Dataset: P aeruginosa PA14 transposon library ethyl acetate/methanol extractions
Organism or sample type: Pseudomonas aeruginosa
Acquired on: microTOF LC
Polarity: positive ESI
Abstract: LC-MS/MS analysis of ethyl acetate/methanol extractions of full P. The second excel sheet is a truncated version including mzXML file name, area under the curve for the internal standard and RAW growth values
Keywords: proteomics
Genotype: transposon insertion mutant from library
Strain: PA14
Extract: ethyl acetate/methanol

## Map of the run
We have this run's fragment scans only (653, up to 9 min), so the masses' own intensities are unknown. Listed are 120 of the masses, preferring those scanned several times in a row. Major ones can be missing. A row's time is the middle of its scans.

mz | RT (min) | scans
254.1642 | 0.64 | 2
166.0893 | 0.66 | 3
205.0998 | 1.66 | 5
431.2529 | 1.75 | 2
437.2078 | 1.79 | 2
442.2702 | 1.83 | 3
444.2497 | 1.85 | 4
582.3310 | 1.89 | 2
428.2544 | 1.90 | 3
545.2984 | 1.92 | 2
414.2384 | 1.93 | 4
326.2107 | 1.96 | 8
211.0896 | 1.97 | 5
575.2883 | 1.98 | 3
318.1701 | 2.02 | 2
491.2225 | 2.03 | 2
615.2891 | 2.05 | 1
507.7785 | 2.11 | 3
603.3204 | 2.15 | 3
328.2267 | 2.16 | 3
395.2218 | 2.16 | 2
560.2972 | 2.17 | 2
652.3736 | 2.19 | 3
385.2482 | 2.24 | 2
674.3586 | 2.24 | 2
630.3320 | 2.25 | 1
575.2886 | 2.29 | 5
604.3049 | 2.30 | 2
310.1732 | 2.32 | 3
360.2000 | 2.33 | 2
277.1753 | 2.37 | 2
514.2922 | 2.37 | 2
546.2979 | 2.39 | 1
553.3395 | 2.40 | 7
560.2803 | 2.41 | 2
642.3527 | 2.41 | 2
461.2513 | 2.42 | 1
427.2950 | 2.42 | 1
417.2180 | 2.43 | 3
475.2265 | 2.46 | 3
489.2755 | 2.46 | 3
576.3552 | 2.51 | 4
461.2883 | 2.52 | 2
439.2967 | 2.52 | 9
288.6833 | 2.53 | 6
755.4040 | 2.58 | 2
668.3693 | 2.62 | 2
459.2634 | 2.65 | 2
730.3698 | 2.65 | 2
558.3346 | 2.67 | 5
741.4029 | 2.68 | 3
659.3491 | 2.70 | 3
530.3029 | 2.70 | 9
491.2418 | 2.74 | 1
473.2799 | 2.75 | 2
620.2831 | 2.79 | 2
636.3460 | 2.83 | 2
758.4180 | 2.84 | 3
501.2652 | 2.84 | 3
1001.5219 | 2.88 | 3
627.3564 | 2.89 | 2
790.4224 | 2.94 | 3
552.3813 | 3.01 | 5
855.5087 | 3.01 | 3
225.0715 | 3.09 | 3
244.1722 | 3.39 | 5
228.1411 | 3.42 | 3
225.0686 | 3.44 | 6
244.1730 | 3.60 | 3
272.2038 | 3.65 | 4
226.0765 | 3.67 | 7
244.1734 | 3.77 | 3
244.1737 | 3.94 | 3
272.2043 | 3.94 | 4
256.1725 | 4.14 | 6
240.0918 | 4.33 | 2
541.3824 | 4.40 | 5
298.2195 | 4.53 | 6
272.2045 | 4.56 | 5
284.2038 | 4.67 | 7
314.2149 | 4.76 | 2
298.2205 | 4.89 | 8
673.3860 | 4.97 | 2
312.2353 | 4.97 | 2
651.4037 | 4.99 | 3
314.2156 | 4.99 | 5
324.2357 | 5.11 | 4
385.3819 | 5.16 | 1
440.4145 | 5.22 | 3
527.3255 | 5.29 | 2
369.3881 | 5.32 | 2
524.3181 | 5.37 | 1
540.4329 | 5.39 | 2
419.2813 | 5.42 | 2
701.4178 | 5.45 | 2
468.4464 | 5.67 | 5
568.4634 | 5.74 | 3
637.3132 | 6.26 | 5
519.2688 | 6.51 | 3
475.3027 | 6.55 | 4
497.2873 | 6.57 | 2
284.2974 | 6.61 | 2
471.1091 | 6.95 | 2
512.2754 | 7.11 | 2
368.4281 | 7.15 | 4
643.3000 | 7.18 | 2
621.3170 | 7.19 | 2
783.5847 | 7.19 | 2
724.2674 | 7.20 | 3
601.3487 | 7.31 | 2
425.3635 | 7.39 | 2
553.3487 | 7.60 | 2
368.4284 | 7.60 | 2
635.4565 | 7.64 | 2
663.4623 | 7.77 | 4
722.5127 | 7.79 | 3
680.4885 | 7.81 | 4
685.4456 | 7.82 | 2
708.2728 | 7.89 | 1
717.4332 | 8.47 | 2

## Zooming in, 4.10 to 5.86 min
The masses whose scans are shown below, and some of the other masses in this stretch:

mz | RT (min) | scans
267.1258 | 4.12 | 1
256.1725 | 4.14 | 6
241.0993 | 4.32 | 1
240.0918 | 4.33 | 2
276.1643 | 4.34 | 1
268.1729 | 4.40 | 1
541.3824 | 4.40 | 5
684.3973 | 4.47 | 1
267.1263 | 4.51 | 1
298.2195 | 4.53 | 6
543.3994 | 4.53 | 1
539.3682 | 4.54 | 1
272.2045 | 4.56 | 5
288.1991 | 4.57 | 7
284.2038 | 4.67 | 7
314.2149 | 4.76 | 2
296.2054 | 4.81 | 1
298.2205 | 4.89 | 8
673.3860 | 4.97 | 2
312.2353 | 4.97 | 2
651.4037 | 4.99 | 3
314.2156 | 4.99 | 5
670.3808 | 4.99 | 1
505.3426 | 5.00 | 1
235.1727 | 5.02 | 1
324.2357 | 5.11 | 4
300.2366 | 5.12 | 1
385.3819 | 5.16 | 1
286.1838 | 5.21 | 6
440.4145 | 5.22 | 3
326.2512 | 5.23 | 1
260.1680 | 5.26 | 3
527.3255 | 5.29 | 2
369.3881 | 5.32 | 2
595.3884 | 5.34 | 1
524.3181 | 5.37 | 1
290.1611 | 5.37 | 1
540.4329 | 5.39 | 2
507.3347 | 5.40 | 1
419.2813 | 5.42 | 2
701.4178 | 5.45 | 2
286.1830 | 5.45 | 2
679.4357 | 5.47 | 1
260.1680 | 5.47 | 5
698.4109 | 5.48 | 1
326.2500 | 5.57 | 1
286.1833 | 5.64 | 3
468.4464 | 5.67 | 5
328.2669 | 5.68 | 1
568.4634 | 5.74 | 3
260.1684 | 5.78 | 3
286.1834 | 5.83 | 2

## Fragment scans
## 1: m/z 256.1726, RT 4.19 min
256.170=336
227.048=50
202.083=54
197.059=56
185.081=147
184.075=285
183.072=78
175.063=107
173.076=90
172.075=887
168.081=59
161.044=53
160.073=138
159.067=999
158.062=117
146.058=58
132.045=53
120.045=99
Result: Best ion formula, uncertain: C17H22NO+. (p = 0.80).
Annotated peaks: m/z 256.170 precursor; m/z 184.075 C12H10NO+; m/z 172.075 C11H10NO+; m/z 168.081 C12H10N+; m/z 158.062 C10H8NO+; m/z 132.045 C8H6NO+; m/z 120.045 C7H6NO+

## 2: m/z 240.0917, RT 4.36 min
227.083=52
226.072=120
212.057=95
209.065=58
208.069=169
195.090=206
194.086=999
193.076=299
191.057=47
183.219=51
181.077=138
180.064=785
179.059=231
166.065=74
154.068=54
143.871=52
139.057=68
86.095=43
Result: Probably not a sample metabolite as such: calcium adduct ion, CaC10H18NO3+. (p = 0.77)

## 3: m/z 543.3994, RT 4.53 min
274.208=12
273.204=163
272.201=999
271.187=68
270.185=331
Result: Best ion formula, uncertain: C36H51N2O2+. (p = 0.77).
Annotated peaks: m/z 272.201 C18H26NO+; m/z 270.185 C18H24NO+

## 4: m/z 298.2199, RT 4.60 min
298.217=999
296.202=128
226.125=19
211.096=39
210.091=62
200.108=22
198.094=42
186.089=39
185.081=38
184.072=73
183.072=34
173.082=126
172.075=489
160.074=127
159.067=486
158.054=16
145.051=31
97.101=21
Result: [M+H]+ of C20H27NO; a weak lead is CCCCCCCCC=CCc1cc(=O)c2ccccc2[nH]1 or something close to it. (p = 0.51). Likely class: Quinolines and derivatives.
Annotated peaks: m/z 298.217 precursor; m/z 200.108 C13H14NO+; m/z 186.089 C12H12NO+; m/z 172.075 C11H10NO+; m/z 160.074 C10H10NO+; m/z 97.101 C7H13+

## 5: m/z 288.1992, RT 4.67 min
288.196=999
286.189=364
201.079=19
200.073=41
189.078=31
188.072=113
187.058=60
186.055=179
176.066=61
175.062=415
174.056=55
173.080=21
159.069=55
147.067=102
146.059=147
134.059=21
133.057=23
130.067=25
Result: Probably not a sample metabolite as such: magnesium adduct ion, MgC14H29N2ONa+. (p = 0.58)

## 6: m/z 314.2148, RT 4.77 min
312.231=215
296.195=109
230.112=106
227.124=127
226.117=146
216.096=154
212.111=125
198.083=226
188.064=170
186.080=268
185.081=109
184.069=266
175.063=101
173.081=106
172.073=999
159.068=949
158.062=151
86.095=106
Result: Best ion formula, uncertain: C20H28NO2+. A better scan would help confirm this.

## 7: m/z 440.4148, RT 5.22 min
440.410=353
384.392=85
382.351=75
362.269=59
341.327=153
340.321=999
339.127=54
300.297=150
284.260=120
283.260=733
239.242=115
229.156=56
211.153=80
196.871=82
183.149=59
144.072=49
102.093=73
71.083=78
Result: Likely formula C27H53NO3 ([M+H]+, ion C27H54NO3+). A better scan would help confirm this. (p = 0.91).
Annotated peaks: m/z 440.410 precursor; m/z 340.321 C21H42NO2+; m/z 284.260 C17H34NO2+; m/z 283.260 C18H35O2+
Possible structures for C27H53NO3 [M+H]+ (probability): CCCCCCCCCCCCCCCC(=O)OCCN1C(C)(C)CC(O)CC1(C)C (in silico), p=0.18; other, p=0.82

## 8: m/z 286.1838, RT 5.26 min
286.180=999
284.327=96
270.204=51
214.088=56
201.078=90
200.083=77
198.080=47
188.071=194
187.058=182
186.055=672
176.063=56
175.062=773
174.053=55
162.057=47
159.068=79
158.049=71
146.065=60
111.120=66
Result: Probably not a sample metabolite as such: calcium adduct ion, CaC15H29NNa+. (p = 0.79)

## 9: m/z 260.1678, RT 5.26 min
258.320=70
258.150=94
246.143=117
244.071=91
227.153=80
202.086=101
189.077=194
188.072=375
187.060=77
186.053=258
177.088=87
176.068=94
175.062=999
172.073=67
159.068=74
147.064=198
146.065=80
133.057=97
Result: [M+H]+ of C16H21NO2; best candidate, uncertain: 2-heptyl-3-hydroxy-4(1H)-Quinolone, CCCCCCCc1nc2ccccc2c(O)c1O. A better scan would help confirm this. (p = 0.54).
Annotated peaks: m/z 202.086 C12H12NO2+; m/z 188.072 C11H10NO2+
Possible structures for C16H21NO2 [M+H]+ (probability): 2-heptyl-3-hydroxy-4(1H)-Quinolone, CCCCCCCc1nc2ccccc2c(O)c1O, p=0.54; other, p=0.46

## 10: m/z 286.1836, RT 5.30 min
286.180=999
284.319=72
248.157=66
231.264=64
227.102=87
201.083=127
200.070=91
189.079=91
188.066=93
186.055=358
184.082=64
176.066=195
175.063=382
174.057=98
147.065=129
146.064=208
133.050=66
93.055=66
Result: Best ion formula, uncertain: C18H24NO2+. A better scan would help confirm this.

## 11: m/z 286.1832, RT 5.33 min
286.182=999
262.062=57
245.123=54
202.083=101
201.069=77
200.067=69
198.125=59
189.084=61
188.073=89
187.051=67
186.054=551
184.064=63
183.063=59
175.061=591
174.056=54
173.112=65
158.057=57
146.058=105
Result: Best ion formula, uncertain: C18H24NO2+. A better scan would help confirm this.

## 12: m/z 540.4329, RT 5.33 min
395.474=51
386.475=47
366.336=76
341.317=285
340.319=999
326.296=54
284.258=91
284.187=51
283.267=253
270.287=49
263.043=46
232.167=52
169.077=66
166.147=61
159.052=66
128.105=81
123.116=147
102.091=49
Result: Likely formula C31H57NO6 ([M+H]+, ion C31H58NO6+). A better scan would help confirm this. (p = 0.79).
Annotated peaks: m/z 366.336 C23H44NO2+; m/z 340.319 C21H42NO2+; m/z 284.258 C17H34NO2+; m/z 284.187 C15H26NO4+; m/z 123.116 C9H15+; m/z 102.091 C5H12NO+
Possible structures for C31H57NO6 [M+H]+ (probability): CCCCCCCCCCCCCCCC(=O)OCCN1C(C)(C)CC(OC(=O)CCC(=O)O)CC1(C)C (in silico), p=0.18; other, p=0.82

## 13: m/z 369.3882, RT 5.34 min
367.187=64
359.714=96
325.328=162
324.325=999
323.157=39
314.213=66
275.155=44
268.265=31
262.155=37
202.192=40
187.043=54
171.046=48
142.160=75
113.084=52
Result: Likely Stearamidopropyl dimethylamine, CCCCCCCCCCCCCCCCCC(=O)NCCCN(C)C or a close isomer (C23H48N2O, [M+H]+). A better scan would help confirm this. (p = 0.75).
Annotated peaks: m/z 324.325 C21H42NO+; m/z 142.160 C9H20N+

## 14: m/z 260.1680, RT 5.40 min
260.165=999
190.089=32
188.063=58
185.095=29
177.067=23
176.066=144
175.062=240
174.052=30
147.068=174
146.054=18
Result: [M+H]+ of C16H21NO2; best candidate, uncertain: 2-heptyl-3-hydroxy-4(1H)-Quinolone, CCCCCCCc1nc2ccccc2c(O)c1O. (p = 0.53).
Annotated peaks: m/z 260.165 precursor; m/z 185.095 C13H13O+
Possible structures for C16H21NO2 [M+H]+ (probability): 2-heptyl-3-hydroxy-4(1H)-Quinolone, CCCCCCCc1nc2ccccc2c(O)c1O, p=0.53; other, p=0.47

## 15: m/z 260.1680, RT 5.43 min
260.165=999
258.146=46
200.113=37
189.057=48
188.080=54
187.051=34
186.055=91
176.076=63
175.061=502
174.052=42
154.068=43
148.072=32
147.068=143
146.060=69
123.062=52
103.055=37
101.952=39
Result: Likely formula C16H21NO2 ([M+H]+, ion C16H22NO2+). (p = 0.72).
Annotated peaks: m/z 260.165 precursor; m/z 146.060 C9H8NO+; m/z 103.055 C8H7+
Possible structures for C16H21NO2 [M+H]+ (probability): 2-heptyl-3-hydroxy-4(1H)-Quinolone, CCCCCCCc1nc2ccccc2c(O)c1O, p=0.36; other, p=0.64

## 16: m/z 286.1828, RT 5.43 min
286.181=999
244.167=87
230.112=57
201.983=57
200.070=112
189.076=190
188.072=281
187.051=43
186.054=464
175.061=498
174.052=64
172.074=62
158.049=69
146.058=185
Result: Likely formula C18H23NO2 ([M+H]+, ion C18H24NO2+). (p = 0.95).
Annotated peaks: m/z 286.181 precursor; m/z 244.167 C16H22NO+; m/z 200.070 C12H10NO2+; m/z 188.072 C11H10NO2+; m/z 186.054 C11H8NO2+
Possible structures for C18H23NO2 [M+H]+ (probability): 1-hydroxy-2-(non-1-en-1-yl)quinolin-4-one, CCCCCCCC=Cc1cc(=O)c2ccccc2n1O, p=0.25; CCCCCCCC=Cc1[nH]c2ccccc2c(=O)c1O (in silico), p=0.09; other, p=0.66

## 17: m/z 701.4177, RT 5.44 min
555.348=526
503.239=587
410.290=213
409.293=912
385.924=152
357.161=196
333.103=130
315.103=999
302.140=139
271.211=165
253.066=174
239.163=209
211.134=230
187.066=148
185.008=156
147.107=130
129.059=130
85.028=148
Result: Likely formula C34H62O13 ([M+Na]+, ion C34H62NaO13+). A better scan would help confirm this. (p = 0.76).
Annotated peaks: m/z 555.348 C28H52NaO9+; m/z 333.103 C10H21O12+; m/z 211.134 C12H19O3+; m/z 185.008 C7H5O6+
Possible structures for C34H62O13 [M+Na]+ (probability): CCCCCCCCCC(CC(=O)O)OC(=O)CC(CCCCCCC)OC1OC(C)C(O)C(O)C1OC1OC(C)C(O)C(O)C1O, p=0.24; other, p=0.76

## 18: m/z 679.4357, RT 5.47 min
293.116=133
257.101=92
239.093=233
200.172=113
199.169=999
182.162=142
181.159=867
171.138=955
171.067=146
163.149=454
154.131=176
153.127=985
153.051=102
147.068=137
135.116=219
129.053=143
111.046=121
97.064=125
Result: Appears at about the same time as scan 17, and together they fit one molecule, C34H62O13, as [M+Na]+ there and [M+H]+ here. [M+H]+ of C34H62O13; a weak lead is CCCCCCCCCC(CC(=O)O)OC(=O)CC(CCCCCCC)OC1OC(C)C(O)C(O)C1OC1OC(C)C(O)C(O)C1O or something close to it. (p = 0.52). Likely class: Fatty Acyls.
Annotated peaks: m/z 293.116 C19H17O3+; m/z 257.101 C12H17O6+; m/z 239.093 C12H15O5+; m/z 199.169 C12H23O2+; m/z 181.159 C12H21O+; m/z 171.138 C10H19O2+; m/z 171.067 C8H11O4+; m/z 163.149 C12H19+; m/z 153.127 C10H17O+; m/z 135.116 C10H15+; m/z 97.064 C6H9O+
Possible structures for C34H62O13 [M+H]+ (probability): CCCCCCCCCC(CC(=O)O)OC(=O)CC(CCCCCCC)OC1OC(C)C(O)C(O)C1OC1OC(C)C(O)C(O)C1O, p=0.16; CCCCCCCCCC(CC(=O)OC(CCCCCCC)CC(=O)O)OC1OC(C)C(O)C(O)C1OC1OC(C)C(O)C(O)C1O, p=0.14; CCCCCCCCCC(CC(=O)O)OC(=O)CC(CCCCCCC)OC1OC(C)C(O)C(OC2OC(C)C(O)C(O)C2O)C1O, p=0.04; other, p=0.66

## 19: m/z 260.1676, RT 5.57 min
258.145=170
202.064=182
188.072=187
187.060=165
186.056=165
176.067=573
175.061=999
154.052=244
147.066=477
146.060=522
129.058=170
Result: [M+H]+ of C16H21NO2; best candidate, uncertain: 2-heptyl-3-hydroxy-4(1H)-Quinolone, CCCCCCCc1nc2ccccc2c(O)c1O. (p = 0.53).
Annotated peaks: m/z 188.072 C11H10NO2+; m/z 146.060 C9H8NO+
Possible structures for C16H21NO2 [M+H]+ (probability): 2-heptyl-3-hydroxy-4(1H)-Quinolone, CCCCCCCc1nc2ccccc2c(O)c1O, p=0.53; other, p=0.47

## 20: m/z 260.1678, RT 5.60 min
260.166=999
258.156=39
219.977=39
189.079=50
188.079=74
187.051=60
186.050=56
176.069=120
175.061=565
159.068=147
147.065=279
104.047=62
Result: [M+H]+ of C16H21NO2; best candidate, uncertain: 2-heptyl-3-hydroxy-4(1H)-Quinolone, CCCCCCCc1nc2ccccc2c(O)c1O. (p = 0.52).
Annotated peaks: m/z 260.166 precursor; m/z 176.069 C10H10NO2+
Possible structures for C16H21NO2 [M+H]+ (probability): 2-heptyl-3-hydroxy-4(1H)-Quinolone, CCCCCCCc1nc2ccccc2c(O)c1O, p=0.52; other, p=0.48

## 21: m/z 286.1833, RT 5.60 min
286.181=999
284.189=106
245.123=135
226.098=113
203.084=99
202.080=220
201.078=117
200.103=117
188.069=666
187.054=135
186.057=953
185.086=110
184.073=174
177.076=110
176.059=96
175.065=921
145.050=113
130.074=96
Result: Likely formula C18H23NO2 ([M+H]+, ion C18H24NO2+).

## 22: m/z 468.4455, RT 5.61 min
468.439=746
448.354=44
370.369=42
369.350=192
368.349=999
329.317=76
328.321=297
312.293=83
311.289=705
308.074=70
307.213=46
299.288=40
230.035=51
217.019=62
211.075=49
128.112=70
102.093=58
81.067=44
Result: [M+H]+ of C29H57NO3; a weak lead is CCCCCCCCCCCCCCCCCC(=O)OCCN1C(C)(C)CC(O)CC1(C)C or something close to it. A better scan would help confirm this. (p = 0.66).
Annotated peaks: m/z 468.439 precursor; m/z 370.369 C23H48NO2+; m/z 368.349 C23H46NO2+; m/z 328.321 C20H42NO2+

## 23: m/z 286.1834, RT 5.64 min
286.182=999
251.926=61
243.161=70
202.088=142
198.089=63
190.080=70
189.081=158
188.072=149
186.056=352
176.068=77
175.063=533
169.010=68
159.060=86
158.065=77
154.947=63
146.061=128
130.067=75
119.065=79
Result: Likely formula C18H23NO2 ([M+H]+, ion C18H24NO2+). A better scan would help confirm this. (p = 0.78).
Annotated peaks: m/z 286.182 precursor; m/z 202.088 C12H12NO2+; m/z 188.072 C11H10NO2+; m/z 186.056 C11H8NO2+; m/z 146.061 C9H8NO+
Possible structures for C18H23NO2 [M+H]+ (probability): 1-hydroxy-2-(non-1-en-1-yl)quinolin-4-one, CCCCCCCC=Cc1cc(=O)c2ccccc2n1O, p=0.27; CCCCCCCC=Cc1[nH]c2ccccc2c(=O)c1O (in silico), p=0.05; other, p=0.68

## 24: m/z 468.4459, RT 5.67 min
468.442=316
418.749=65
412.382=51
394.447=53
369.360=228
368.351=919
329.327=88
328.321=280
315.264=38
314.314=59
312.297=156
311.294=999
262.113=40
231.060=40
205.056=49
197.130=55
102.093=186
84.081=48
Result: [M+H]+ of C29H57NO3; a weak lead is CCCCCCCCCCCCCCCCCC(=O)OCCN1C(C)(C)CC(O)CC1(C)C or something close to it. (p = 0.67).
Annotated peaks: m/z 468.442 precursor; m/z 412.382 C25H50NO3+; m/z 368.351 C23H46NO2+; m/z 328.321 C20H42NO2+; m/z 311.294 C20H39O2+; m/z 102.093 C5H12NO+; m/z 84.081 C5H10N+

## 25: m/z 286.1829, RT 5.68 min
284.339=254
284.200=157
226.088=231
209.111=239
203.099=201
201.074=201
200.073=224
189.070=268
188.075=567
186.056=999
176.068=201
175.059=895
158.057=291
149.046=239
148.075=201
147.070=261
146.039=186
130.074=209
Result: Best ion formula, uncertain: C18H24NO2+. A better scan would help confirm this.

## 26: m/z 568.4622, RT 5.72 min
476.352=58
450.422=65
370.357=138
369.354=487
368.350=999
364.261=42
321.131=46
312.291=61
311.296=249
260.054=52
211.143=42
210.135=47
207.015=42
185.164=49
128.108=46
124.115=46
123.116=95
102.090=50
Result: Likely formula C33H61NO6 ([M+H]+, ion C33H62NO6+). (p = 0.84).
Annotated peaks: m/z 368.350 C23H46NO2+; m/z 312.291 C19H38NO2+; m/z 311.296 C20H39O2+; m/z 210.135 C8H20NO5+; m/z 128.108 C7H14NO+; m/z 123.116 C9H15+; m/z 102.090 C5H12NO+
Possible structures for C33H61NO6 [M+H]+ (probability): CCCCCCCCCCCCCCCCCC(=O)OCCN1C(C)(C)CC(OC(=O)CCC(=O)O)CC1(C)C (in silico), p=0.22; other, p=0.78

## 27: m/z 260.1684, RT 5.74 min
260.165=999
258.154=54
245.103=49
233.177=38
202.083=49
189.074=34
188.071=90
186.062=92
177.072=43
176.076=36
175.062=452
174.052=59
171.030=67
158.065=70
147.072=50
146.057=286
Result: Probably not a sample metabolite as such: calcium adduct ion, CaC15H26N+. A better scan would help confirm this. (p = 0.69)

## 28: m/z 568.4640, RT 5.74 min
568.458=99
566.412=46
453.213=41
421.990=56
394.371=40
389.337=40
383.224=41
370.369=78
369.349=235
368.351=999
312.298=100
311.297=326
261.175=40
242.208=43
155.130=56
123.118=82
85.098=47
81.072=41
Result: Likely formula C33H61NO6 ([M+H]+, ion C33H62NO6+). A better scan would help confirm this. (p = 0.82).
Annotated peaks: m/z 568.458 precursor; m/z 370.369 C23H48NO2+; m/z 368.351 C23H46NO2+; m/z 311.297 C20H39O2+; m/z 123.118 C9H15+
Possible structures for C33H61NO6 [M+H]+ (probability): CCCCCCCCCCCCCCCCCC(=O)OCCN1C(C)(C)CC(OC(=O)CCC(=O)O)CC1(C)C (in silico), p=0.18; other, p=0.82

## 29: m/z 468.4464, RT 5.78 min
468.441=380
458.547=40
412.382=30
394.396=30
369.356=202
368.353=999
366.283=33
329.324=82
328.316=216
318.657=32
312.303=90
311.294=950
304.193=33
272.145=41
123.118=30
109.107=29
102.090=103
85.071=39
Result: [M+H]+ of C29H57NO3; a weak lead is CCCCCCCCCCCCCCCCCC(=O)OCCN1C(C)(C)CC(O)CC1(C)C or something close to it. (p = 0.68).
Annotated peaks: m/z 468.441 precursor; m/z 368.353 C23H46NO2+; m/z 311.294 C20H39O2+; m/z 102.090 C5H12NO+

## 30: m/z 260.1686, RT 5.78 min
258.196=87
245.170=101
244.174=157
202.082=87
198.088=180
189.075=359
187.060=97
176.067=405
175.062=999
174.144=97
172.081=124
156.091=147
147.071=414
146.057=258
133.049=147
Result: Probably not a sample metabolite as such: calcium adduct ion, CaC15H26N+. A better scan would help confirm this. (p = 0.67)

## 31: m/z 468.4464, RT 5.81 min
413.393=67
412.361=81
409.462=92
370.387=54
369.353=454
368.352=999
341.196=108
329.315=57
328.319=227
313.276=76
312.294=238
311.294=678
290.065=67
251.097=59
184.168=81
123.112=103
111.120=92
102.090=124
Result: [M+H]+ of C29H57NO3; a weak lead is CCCCCCCCCCCCCCCCCC(=O)OCCN1C(C)(C)CC(O)CC1(C)C or something close to it. (p = 0.60).
Annotated peaks: m/z 368.352 C23H46NO2+; m/z 328.319 C20H42NO2+; m/z 313.276 C19H37O3+; m/z 311.294 C20H39O2+; m/z 184.168 C11H22NO+; m/z 102.090 C5H12NO+

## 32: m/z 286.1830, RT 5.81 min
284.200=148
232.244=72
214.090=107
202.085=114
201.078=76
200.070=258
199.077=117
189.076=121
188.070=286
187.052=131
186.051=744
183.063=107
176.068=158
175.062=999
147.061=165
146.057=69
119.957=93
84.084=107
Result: Best ion formula, uncertain: C18H24NO2+. A better scan would help confirm this.

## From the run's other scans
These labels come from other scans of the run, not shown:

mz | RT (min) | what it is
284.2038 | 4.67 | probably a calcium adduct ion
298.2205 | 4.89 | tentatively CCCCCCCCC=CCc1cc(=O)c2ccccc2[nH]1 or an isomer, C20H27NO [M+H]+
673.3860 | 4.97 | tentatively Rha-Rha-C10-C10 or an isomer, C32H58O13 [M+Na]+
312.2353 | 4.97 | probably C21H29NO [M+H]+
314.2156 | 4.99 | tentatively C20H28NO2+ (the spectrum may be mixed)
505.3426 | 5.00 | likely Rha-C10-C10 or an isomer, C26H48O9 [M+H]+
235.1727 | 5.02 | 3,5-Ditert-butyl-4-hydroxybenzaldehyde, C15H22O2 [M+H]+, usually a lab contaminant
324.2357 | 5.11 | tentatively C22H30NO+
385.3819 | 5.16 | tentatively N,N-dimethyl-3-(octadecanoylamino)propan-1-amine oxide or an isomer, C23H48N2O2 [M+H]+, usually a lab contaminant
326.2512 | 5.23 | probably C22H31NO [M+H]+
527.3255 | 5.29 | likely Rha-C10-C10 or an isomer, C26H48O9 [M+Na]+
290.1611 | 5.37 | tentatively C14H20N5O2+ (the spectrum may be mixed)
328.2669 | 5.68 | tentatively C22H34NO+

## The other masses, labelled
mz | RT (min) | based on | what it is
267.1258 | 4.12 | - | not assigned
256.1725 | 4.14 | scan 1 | tentatively C17H22NO+
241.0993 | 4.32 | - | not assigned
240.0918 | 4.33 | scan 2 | probably a calcium adduct ion
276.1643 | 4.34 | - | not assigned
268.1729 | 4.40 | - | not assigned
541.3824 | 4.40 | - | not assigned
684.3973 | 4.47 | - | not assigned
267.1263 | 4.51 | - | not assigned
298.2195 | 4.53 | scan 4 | tentatively CCCCCCCCC=CCc1cc(=O)c2ccccc2[nH]1 or an isomer, C20H27NO [M+H]+
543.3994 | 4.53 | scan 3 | tentatively C36H51N2O2+
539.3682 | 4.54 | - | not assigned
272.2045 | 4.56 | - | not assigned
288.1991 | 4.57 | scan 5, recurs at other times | probably a magnesium adduct ion (perhaps background, or a peak's tail)
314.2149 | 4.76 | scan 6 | tentatively C20H28NO2+
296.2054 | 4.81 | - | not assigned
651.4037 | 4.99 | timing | probably [M+H]+ of the molecule that gives 673.3860 (tentatively Rha-Rha-C10-C10 or an isomer)
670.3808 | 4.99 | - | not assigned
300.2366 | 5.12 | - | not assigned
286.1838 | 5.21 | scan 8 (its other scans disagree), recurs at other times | probably a calcium adduct ion (perhaps background, or a peak's tail)
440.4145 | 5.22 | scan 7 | probably C27H53NO3 [M+H]+
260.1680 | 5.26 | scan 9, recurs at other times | tentatively 2-heptyl-3-hydroxy-4(1H)-Quinolone, C16H21NO2 [M+H]+ (perhaps background, or a peak's tail)
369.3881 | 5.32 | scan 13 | likely Stearamidopropyl dimethylamine or an isomer, C23H48N2O [M+H]+, usually a lab contaminant
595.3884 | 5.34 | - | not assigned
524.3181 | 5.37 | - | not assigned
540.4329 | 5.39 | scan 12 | probably C31H57NO6 [M+H]+
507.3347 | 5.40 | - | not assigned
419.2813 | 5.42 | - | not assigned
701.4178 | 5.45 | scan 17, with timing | probably [M+Na]+ of the molecule that gives 679.4357 (C34H62O13)
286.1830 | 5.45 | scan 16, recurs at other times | probably C18H23NO2 [M+H]+ (perhaps background, or a peak's tail)
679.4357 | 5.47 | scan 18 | tentatively CCCCCCCCCC(CC(=O)O)OC(=O)CC(CCCCCCC)OC1OC(C)C(O)C(O)C1OC1OC(C)C(O)C(O)C1O or an isomer, C34H62O13 [M+H]+
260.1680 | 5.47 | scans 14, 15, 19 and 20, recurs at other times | tentatively 2-heptyl-3-hydroxy-4(1H)-Quinolone, C16H21NO2 [M+H]+ (perhaps background, or a peak's tail)
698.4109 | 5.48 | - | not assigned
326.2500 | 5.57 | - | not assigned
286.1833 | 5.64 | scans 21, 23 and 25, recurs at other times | probably C18H23NO2 [M+H]+ (perhaps background, or a peak's tail)
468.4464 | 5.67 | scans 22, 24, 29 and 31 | tentatively CCCCCCCCCCCCCCCCCC(=O)OCCN1C(C)(C)CC(O)CC1(C)C or an isomer, C29H57NO3 [M+H]+, usually a lab contaminant
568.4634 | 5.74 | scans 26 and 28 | probably C33H61NO6 [M+H]+
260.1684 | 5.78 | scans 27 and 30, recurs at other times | probably a calcium adduct ion (perhaps background, or a peak's tail)
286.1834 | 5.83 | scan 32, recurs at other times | tentatively C18H24NO2+ (perhaps background, or a peak's tail)

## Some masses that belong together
- At 4.97 min, 2 masses probably come from one molecule, tentatively Rha-Rha-C10-C10 or an isomer (C32H58O13): 673.3860 [M+Na]+ and 651.4037 [M+H]+.
- At 5.47 min, 2 masses probably come from one molecule, tentatively CCCCCCCCCC(CC(=O)O)OC(=O)CC(CCCCCCC)OC1OC(C)C(O)C(O)C1OC1OC(C)C(O)C(O)C1O or an isomer (C34H62O13): 679.4357 [M+H]+ and 701.4178 [M+Na]+.